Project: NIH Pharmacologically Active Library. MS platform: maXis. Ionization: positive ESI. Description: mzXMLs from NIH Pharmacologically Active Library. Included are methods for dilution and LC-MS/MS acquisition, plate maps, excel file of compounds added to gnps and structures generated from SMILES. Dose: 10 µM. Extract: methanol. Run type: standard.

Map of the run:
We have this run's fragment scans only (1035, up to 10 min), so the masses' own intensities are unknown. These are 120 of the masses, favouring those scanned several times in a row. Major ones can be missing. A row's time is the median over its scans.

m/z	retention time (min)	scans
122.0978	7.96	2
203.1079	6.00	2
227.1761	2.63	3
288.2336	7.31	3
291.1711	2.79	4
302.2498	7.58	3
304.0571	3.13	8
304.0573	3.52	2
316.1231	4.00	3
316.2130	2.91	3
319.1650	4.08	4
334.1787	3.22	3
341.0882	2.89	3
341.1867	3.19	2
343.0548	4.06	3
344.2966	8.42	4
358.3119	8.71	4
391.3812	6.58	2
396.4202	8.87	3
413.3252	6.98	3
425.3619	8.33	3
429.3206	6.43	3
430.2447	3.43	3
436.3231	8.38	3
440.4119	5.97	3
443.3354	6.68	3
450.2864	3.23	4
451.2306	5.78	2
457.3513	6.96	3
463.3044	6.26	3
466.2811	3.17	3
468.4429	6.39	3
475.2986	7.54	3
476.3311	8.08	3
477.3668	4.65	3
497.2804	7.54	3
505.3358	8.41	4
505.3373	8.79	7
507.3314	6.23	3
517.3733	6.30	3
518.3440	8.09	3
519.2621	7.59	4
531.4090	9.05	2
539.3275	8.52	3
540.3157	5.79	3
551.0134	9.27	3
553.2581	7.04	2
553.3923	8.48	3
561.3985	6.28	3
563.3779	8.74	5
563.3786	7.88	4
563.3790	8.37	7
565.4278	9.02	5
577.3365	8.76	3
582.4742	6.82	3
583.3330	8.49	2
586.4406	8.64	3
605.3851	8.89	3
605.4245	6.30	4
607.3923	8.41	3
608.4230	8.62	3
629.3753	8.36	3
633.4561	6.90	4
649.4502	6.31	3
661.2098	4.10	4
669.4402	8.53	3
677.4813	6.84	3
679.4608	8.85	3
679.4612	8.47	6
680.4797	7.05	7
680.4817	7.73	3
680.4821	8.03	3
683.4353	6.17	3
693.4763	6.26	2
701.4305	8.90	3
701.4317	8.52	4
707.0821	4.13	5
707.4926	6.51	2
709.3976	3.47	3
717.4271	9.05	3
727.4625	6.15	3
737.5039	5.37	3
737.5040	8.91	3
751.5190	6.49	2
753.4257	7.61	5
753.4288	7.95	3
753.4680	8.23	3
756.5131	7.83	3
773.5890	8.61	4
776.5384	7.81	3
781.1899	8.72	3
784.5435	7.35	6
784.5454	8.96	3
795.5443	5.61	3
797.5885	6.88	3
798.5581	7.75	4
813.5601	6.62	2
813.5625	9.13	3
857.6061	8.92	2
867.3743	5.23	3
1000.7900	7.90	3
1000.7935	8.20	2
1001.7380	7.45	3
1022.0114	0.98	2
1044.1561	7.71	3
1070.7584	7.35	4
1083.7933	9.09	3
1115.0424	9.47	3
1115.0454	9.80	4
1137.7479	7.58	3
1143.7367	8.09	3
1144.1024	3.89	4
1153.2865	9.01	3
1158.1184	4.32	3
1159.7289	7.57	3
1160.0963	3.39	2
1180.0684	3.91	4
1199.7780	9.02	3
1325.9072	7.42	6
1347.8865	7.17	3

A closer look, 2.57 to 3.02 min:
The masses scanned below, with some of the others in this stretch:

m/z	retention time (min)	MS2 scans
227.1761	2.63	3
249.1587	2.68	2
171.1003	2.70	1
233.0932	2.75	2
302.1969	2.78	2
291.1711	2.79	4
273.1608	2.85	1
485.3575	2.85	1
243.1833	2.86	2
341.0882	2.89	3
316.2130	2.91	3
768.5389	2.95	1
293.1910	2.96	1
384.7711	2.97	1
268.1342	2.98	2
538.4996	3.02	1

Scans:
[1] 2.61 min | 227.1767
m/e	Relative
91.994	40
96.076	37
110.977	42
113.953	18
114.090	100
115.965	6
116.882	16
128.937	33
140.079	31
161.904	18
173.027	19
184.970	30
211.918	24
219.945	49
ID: The ion is C12H23N2O2+. A better scan would help confirm this. Some main peaks are unassigned, so the spectrum may be mixed.

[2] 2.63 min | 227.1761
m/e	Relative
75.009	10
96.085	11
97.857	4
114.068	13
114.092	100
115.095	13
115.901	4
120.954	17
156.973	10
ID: The ion is C12H23N2O2+. A better scan would help confirm this.
Peak assignments:
  114.092 C6H12NO+ (C6H11NO lost)

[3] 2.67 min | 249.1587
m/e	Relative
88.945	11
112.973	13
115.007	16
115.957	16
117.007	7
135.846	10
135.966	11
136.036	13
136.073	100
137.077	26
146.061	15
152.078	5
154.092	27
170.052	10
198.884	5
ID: The ion is C12H22N2NaO2+. A better scan would help confirm this. Some main peaks are unassigned, so the spectrum may be mixed.

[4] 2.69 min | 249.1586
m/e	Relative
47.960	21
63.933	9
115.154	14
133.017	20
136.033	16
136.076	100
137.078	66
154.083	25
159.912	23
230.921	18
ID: The ion is C12H22N2NaO2+. A better scan would help confirm this. Some main peaks are unassigned, so the spectrum may be mixed.

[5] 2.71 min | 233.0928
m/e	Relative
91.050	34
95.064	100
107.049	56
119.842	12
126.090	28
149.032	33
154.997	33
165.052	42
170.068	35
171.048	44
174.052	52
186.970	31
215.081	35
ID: Best ion formula, uncertain: C12H13N2O3+. Some main peaks are unassigned, so the spectrum may be mixed.

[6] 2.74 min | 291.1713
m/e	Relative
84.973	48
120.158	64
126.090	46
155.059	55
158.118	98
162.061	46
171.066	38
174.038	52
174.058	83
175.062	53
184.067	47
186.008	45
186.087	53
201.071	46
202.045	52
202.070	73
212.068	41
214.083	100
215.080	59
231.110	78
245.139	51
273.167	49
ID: [M+H]+ of C16H22N2O3; best candidate, uncertain: Procaterol, CCC(NC(C)C)C(O)c1ccc(O)c2nc(O)ccc12. Some main peaks are unassigned, so the spectrum may be mixed.

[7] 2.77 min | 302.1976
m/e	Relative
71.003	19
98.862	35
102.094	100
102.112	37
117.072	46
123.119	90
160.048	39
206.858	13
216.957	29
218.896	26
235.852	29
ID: The ion is C15H28NO5+. A better scan would help confirm this. Some main peaks are unassigned, so the spectrum may be mixed.

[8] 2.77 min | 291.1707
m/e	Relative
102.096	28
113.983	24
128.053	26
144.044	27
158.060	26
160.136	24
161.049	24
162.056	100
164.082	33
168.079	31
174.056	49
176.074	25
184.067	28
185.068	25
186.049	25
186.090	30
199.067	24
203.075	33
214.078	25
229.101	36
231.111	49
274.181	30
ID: [M+H]+ of C16H22N2O3; best candidate, uncertain: Procaterol, CCC(NC(C)C)C(O)c1ccc(O)c2nc(O)ccc12. Some main peaks are unassigned, so the spectrum may be mixed.

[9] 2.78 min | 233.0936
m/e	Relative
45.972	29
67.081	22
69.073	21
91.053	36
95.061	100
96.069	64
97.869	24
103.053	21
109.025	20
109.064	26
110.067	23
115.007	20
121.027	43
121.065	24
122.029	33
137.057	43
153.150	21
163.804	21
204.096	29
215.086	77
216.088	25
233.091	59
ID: [M+H]+ of C12H12N2O3; best candidate, uncertain: Dazoxiben, O=C(O)c1ccc(OCCn2ccnc2)cc1.

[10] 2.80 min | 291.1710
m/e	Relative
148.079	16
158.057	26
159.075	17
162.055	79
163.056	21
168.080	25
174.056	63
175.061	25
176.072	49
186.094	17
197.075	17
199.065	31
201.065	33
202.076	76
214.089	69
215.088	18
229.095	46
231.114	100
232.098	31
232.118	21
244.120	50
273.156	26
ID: [M+H]+ of C16H22N2O3; best candidate, uncertain: Procaterol, CCC(NC(C)C)C(O)c1ccc(O)c2nc(O)ccc12.

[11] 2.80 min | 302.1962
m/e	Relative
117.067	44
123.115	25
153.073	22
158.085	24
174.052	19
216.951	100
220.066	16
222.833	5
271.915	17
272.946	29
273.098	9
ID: The ion is C15H28NO5+. A better scan would help confirm this. Some main peaks are unassigned, so the spectrum may be mixed.

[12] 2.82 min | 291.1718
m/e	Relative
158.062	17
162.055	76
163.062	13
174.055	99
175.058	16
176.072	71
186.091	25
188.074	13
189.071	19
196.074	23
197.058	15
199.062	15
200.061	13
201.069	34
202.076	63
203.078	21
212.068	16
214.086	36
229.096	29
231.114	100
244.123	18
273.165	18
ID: Procaterol, CCC(NC(C)C)C(O)c1ccc(O)c2nc(O)ccc12 or a close isomer (C16H22N2O3, [M+H]+).
Peak assignments:
  162.055 C9H8NO2+ (C7H15NO lost)
  174.055 C10H8NO2+ (C6H15NO lost)
  186.091 C12H12NO+ (C4H11NO2 lost)
  196.074 C13H10NO+
  214.086 C13H12NO2+
  229.096 C13H13N2O2+
  231.114 C13H15N2O2+ (C3H8O lost)

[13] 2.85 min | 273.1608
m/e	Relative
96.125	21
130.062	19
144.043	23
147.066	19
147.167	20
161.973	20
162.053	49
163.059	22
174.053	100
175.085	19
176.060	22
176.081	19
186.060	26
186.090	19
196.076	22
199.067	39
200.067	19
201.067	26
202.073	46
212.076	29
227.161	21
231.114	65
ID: Appears at about the same time as scan 12, and the two masses fit one molecule, C16H22N2O3, as [M+H]+ there and [M+H-H2O]+ here. That would make the ion C16H21N2O2+.
Peak assignments:
  144.043 C9H6NO+ (C7H15NO lost)
  162.053 C9H8NO2+ (C7H13N lost)
  174.053 C10H8NO2+ (C6H13N lost)
  175.085 C10H11N2O+ (C6H10O lost)
  186.090 C12H12NO+ (C4H9NO lost)
  196.076 C13H10NO+
  201.067 C11H9N2O2+ (C5H12 lost)
  231.114 C13H15N2O2+ (C3H6 lost)

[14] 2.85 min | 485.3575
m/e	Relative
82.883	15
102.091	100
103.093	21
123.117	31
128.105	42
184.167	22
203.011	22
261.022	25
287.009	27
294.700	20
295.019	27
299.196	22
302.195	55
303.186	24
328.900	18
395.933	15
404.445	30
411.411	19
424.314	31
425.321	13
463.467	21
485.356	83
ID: Best ion formula, uncertain: C26H49N2O6+.
Possible structures for C26H48N2O6 [M+H]+ (probability):
  0.19 CC1(C)CC(OC(=O)CCC(=O)OC2CC(C)(C)N(CCO)C(C)(C)C2)CC(C)(C)N1CCO
  0.09 CCON1C(C)(C)CC(OC(=O)CCC(=O)OC2CC(C)(C)N(OCC)C(C)(C)C2)CC1(C)C
  0.06 CC(O)N1C(C)(C)CC(OC(=O)CCC(=O)OC2CC(C)(C)N(C(C)O)C(C)(C)C2)CC1(C)C
  0.66 none of these
Peak assignments:
  102.091 C5H12NO+
  123.117 C9H15+
  128.105 C7H14NO+
  184.167 C11H22NO+
  299.196 C15H27N2O4+ (C11H22O2 lost)
  302.195 C15H28NO5+ (C11H21NO lost)
  425.321 C25H45O5+ (CH4N2O lost)
  485.356 C26H49N2O6+ (precursor)

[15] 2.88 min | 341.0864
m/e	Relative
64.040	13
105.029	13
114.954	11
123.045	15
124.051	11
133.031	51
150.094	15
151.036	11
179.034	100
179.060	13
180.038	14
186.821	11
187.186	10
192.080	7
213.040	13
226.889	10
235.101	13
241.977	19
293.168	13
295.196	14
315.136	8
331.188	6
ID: Likely Esculin, O=c1ccc2cc(OC3OC(CO)C(O)C(O)C3O)c(O)cc2o1 or a close isomer (C15H16O9, [M+H]+). Some main peaks are unassigned, so the spectrum may be mixed.

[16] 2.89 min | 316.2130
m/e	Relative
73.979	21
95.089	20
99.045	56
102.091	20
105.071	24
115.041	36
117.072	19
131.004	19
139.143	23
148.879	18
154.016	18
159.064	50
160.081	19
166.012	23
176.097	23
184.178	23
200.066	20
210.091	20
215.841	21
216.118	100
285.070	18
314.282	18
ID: Best ion formula, uncertain: C16H30NO5+. A better scan would help confirm this. Some main peaks are unassigned, so the spectrum may be mixed.

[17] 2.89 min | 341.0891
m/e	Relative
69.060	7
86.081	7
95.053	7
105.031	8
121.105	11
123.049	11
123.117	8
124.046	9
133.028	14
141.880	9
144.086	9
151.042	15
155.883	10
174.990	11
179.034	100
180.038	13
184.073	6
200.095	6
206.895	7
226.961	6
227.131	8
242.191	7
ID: Ion C15H17O9+, likely [M+H]+ of C15H16O9; structure open. Likely class: Coumarins and derivatives.
Possible structures for C15H16O9 [M+H]+ (probability):
  0.25 Daphnin, O=c1ccc2ccc(OC3OC(CO)C(O)C(O)C3O)c(O)c2o1
  0.19 O=c1oc2cc(OC3OC(CO)C(O)C(O)C3O)ccc2cc1O
  0.08 Esculin, O=c1ccc2cc(OC3OC(CO)C(O)C(O)C3O)c(O)cc2o1
  0.06 Cichoriin, O=c1ccc2cc(O)c(OC3OC(CO)C(O)C(O)C3O)cc2o1
  0.05 O=c1ccc2c(O)cc(OC3OC(CO)C(O)C(O)C3O)cc2o1
  0.37 none of these
Peak assignments:
  133.028 C8H5O2+
  179.034 C9H7O4+ (C6H10O5 lost)

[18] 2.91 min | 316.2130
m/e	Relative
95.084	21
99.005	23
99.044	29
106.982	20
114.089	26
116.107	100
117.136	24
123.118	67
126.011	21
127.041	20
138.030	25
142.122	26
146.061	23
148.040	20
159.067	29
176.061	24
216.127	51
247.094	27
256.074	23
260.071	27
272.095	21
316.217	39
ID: Best ion formula, uncertain: C16H30NO5+. A better scan would help confirm this.
Possible structures (probability):
  0.10 COC(=O)CCC(=O)OCCN1C(C)(C)CC(O)CC1(C)C as [M+H]+
  0.05 CCC=CC[N+](C)(CCOC)CCOC(=O)CCC(=O)OC as [M]+
  0.03 COC(=O)CCC(=O)OCCN1C(C)(C)CCC(O)C1(C)C as [M+H]+
  0.82 none of these
Peak assignments:
  95.084 C7H11+
  99.044 C5H7O2+
  116.107 C6H14NO+
  123.118 C9H15+ (C7H15NO5 lost)
  142.122 C8H16NO+ (C8H14O4 lost)
  146.061 C9H8NO+
  148.040 C8H6NO2+

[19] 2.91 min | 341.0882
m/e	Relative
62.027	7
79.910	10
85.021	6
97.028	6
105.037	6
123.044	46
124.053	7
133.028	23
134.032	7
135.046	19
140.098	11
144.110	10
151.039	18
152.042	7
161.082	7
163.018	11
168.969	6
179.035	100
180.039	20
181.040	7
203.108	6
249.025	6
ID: Ion C15H17O9+, likely [M+H]+ of C15H16O9; structure open. Likely class: Coumarins and derivatives.
Possible structures for C15H16O9 [M+H]+ (probability):
  0.25 Daphnin, O=c1ccc2ccc(OC3OC(CO)C(O)C(O)C3O)c(O)c2o1
  0.14 Cichoriin, O=c1ccc2cc(O)c(OC3OC(CO)C(O)C(O)C3O)cc2o1
  0.11 O=c1oc2cc(OC3OC(CO)C(O)C(O)C3O)ccc2cc1O
  0.09 Esculin, O=c1ccc2cc(OC3OC(CO)C(O)C(O)C3O)c(O)cc2o1
  0.07 O=c1ccc2c(O)cc(OC3OC(CO)C(O)C(O)C3O)cc2o1
  0.34 none of these
Peak assignments:
  97.028 C5H5O2+
  123.044 C7H7O2+
  133.028 C8H5O2+
  151.039 C8H7O3+ (C7H10O6 lost)
  161.082 C7H13O4+ (C8H4O5 lost)
  179.035 C9H7O4+ (C6H10O5 lost)
  249.025 C8H9O9+ (C7H8 lost)

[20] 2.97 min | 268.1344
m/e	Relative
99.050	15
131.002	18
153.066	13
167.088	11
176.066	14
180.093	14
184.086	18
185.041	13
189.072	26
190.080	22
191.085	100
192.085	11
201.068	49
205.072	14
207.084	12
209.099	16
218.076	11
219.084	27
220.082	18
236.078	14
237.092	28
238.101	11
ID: Tentatively apomorphine, CN1CCc2cccc3c2C1Cc1ccc(O)c(O)c1-3 or a related isomer (C17H17NO2, [M+H]+). Some main peaks are unassigned, so the spectrum may be mixed.

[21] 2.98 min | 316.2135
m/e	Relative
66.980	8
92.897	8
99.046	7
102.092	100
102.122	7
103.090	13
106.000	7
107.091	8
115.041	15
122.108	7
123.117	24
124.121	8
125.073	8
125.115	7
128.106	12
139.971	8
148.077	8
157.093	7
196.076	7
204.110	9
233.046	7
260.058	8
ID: Best ion formula, uncertain: C16H30NO5+. A better scan would help confirm this.
Possible structures (probability):
  0.10 COC(=O)CCC(=O)OCCN1C(C)(C)CC(O)CC1(C)C as [M+H]+
  0.05 CCC=CC[N+](C)(CCOC)CCOC(=O)CCC(=O)OC as [M]+
  0.03 COC(=O)CCC(=O)OCCN1C(C)(C)CCC(O)C1(C)C as [M+H]+
  0.82 none of these
Peak assignments:
  102.092 C5H12NO+
  123.117 C9H15+ (C7H15NO5 lost)
  128.106 C7H14NO+ (C9H16O4 lost)
  148.077 C9H10NO+

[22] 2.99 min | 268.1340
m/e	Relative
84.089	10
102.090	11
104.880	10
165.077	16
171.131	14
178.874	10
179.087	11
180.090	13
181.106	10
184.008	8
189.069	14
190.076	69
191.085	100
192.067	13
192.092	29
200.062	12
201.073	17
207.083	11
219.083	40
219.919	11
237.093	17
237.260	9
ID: Tentatively apomorphine, CN1CCc2cccc3c2C1Cc1ccc(O)c(O)c1-3 or a related isomer (C17H17NO2, [M+H]+). Likely class: Aporphines.
Possible structures for C17H17NO2 [M+H]+ (probability):
  0.25 apomorphine, CN1CCc2cccc3c2C1Cc1ccc(O)c(O)c1-3
  0.09 CN1CCc2cc(O)c(O)c3c2C1Cc1ccccc1-3
  0.07 Norapocodeine, COc1ccc2c(c1O)-c1cccc3c1C(C2)NCC3
  0.06 CN1CCc2ccc(O)c3c2C1Cc1ccc(O)cc1-3
  0.06 CN1CCc2cccc3c2C1Cc1cc(O)c(O)cc1-3
  0.47 none of these
Peak assignments:
  102.090 C5H12NO+ (C12H6O lost)
  189.069 C15H9+
  191.085 C15H11+ (C2H7NO2 lost)
  237.093 C16H13O2+ (CH5N lost)

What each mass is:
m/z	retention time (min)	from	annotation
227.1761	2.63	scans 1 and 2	probably C12H23N2O2+ (the spectrum may be mixed)
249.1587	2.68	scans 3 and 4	probably C12H22N2NaO2+ (the spectrum may be mixed)
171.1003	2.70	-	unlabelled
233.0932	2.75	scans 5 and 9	tentatively Dazoxiben, C12H12N2O3 [M+H]+
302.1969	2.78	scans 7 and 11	probably C15H28NO5+ (the spectrum may be mixed)
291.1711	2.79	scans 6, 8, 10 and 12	Procaterol or an isomer, C16H22N2O3 [M+H]+
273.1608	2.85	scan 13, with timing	probably [M+H-H2O]+ of the molecule that gives 291.1711 (Procaterol or an isomer)
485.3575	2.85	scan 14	tentatively C26H49N2O6+
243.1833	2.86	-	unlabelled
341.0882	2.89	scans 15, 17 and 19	likely Esculin or an isomer, C15H16O9 [M+H]+ (the spectrum may be mixed)
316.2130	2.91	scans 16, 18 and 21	tentatively C16H30NO5+ (the spectrum may be mixed)
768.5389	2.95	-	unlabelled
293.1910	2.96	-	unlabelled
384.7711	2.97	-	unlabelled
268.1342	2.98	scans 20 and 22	tentatively apomorphine or an isomer, C17H17NO2 [M+H]+ (the spectrum may be mixed)
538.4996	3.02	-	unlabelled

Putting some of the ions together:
- At 2.79 min, 2 masses probably come from one molecule, Procaterol or an isomer (C16H22N2O3): 291.1711 [M+H]+ and 273.1608 [M+H-H2O]+.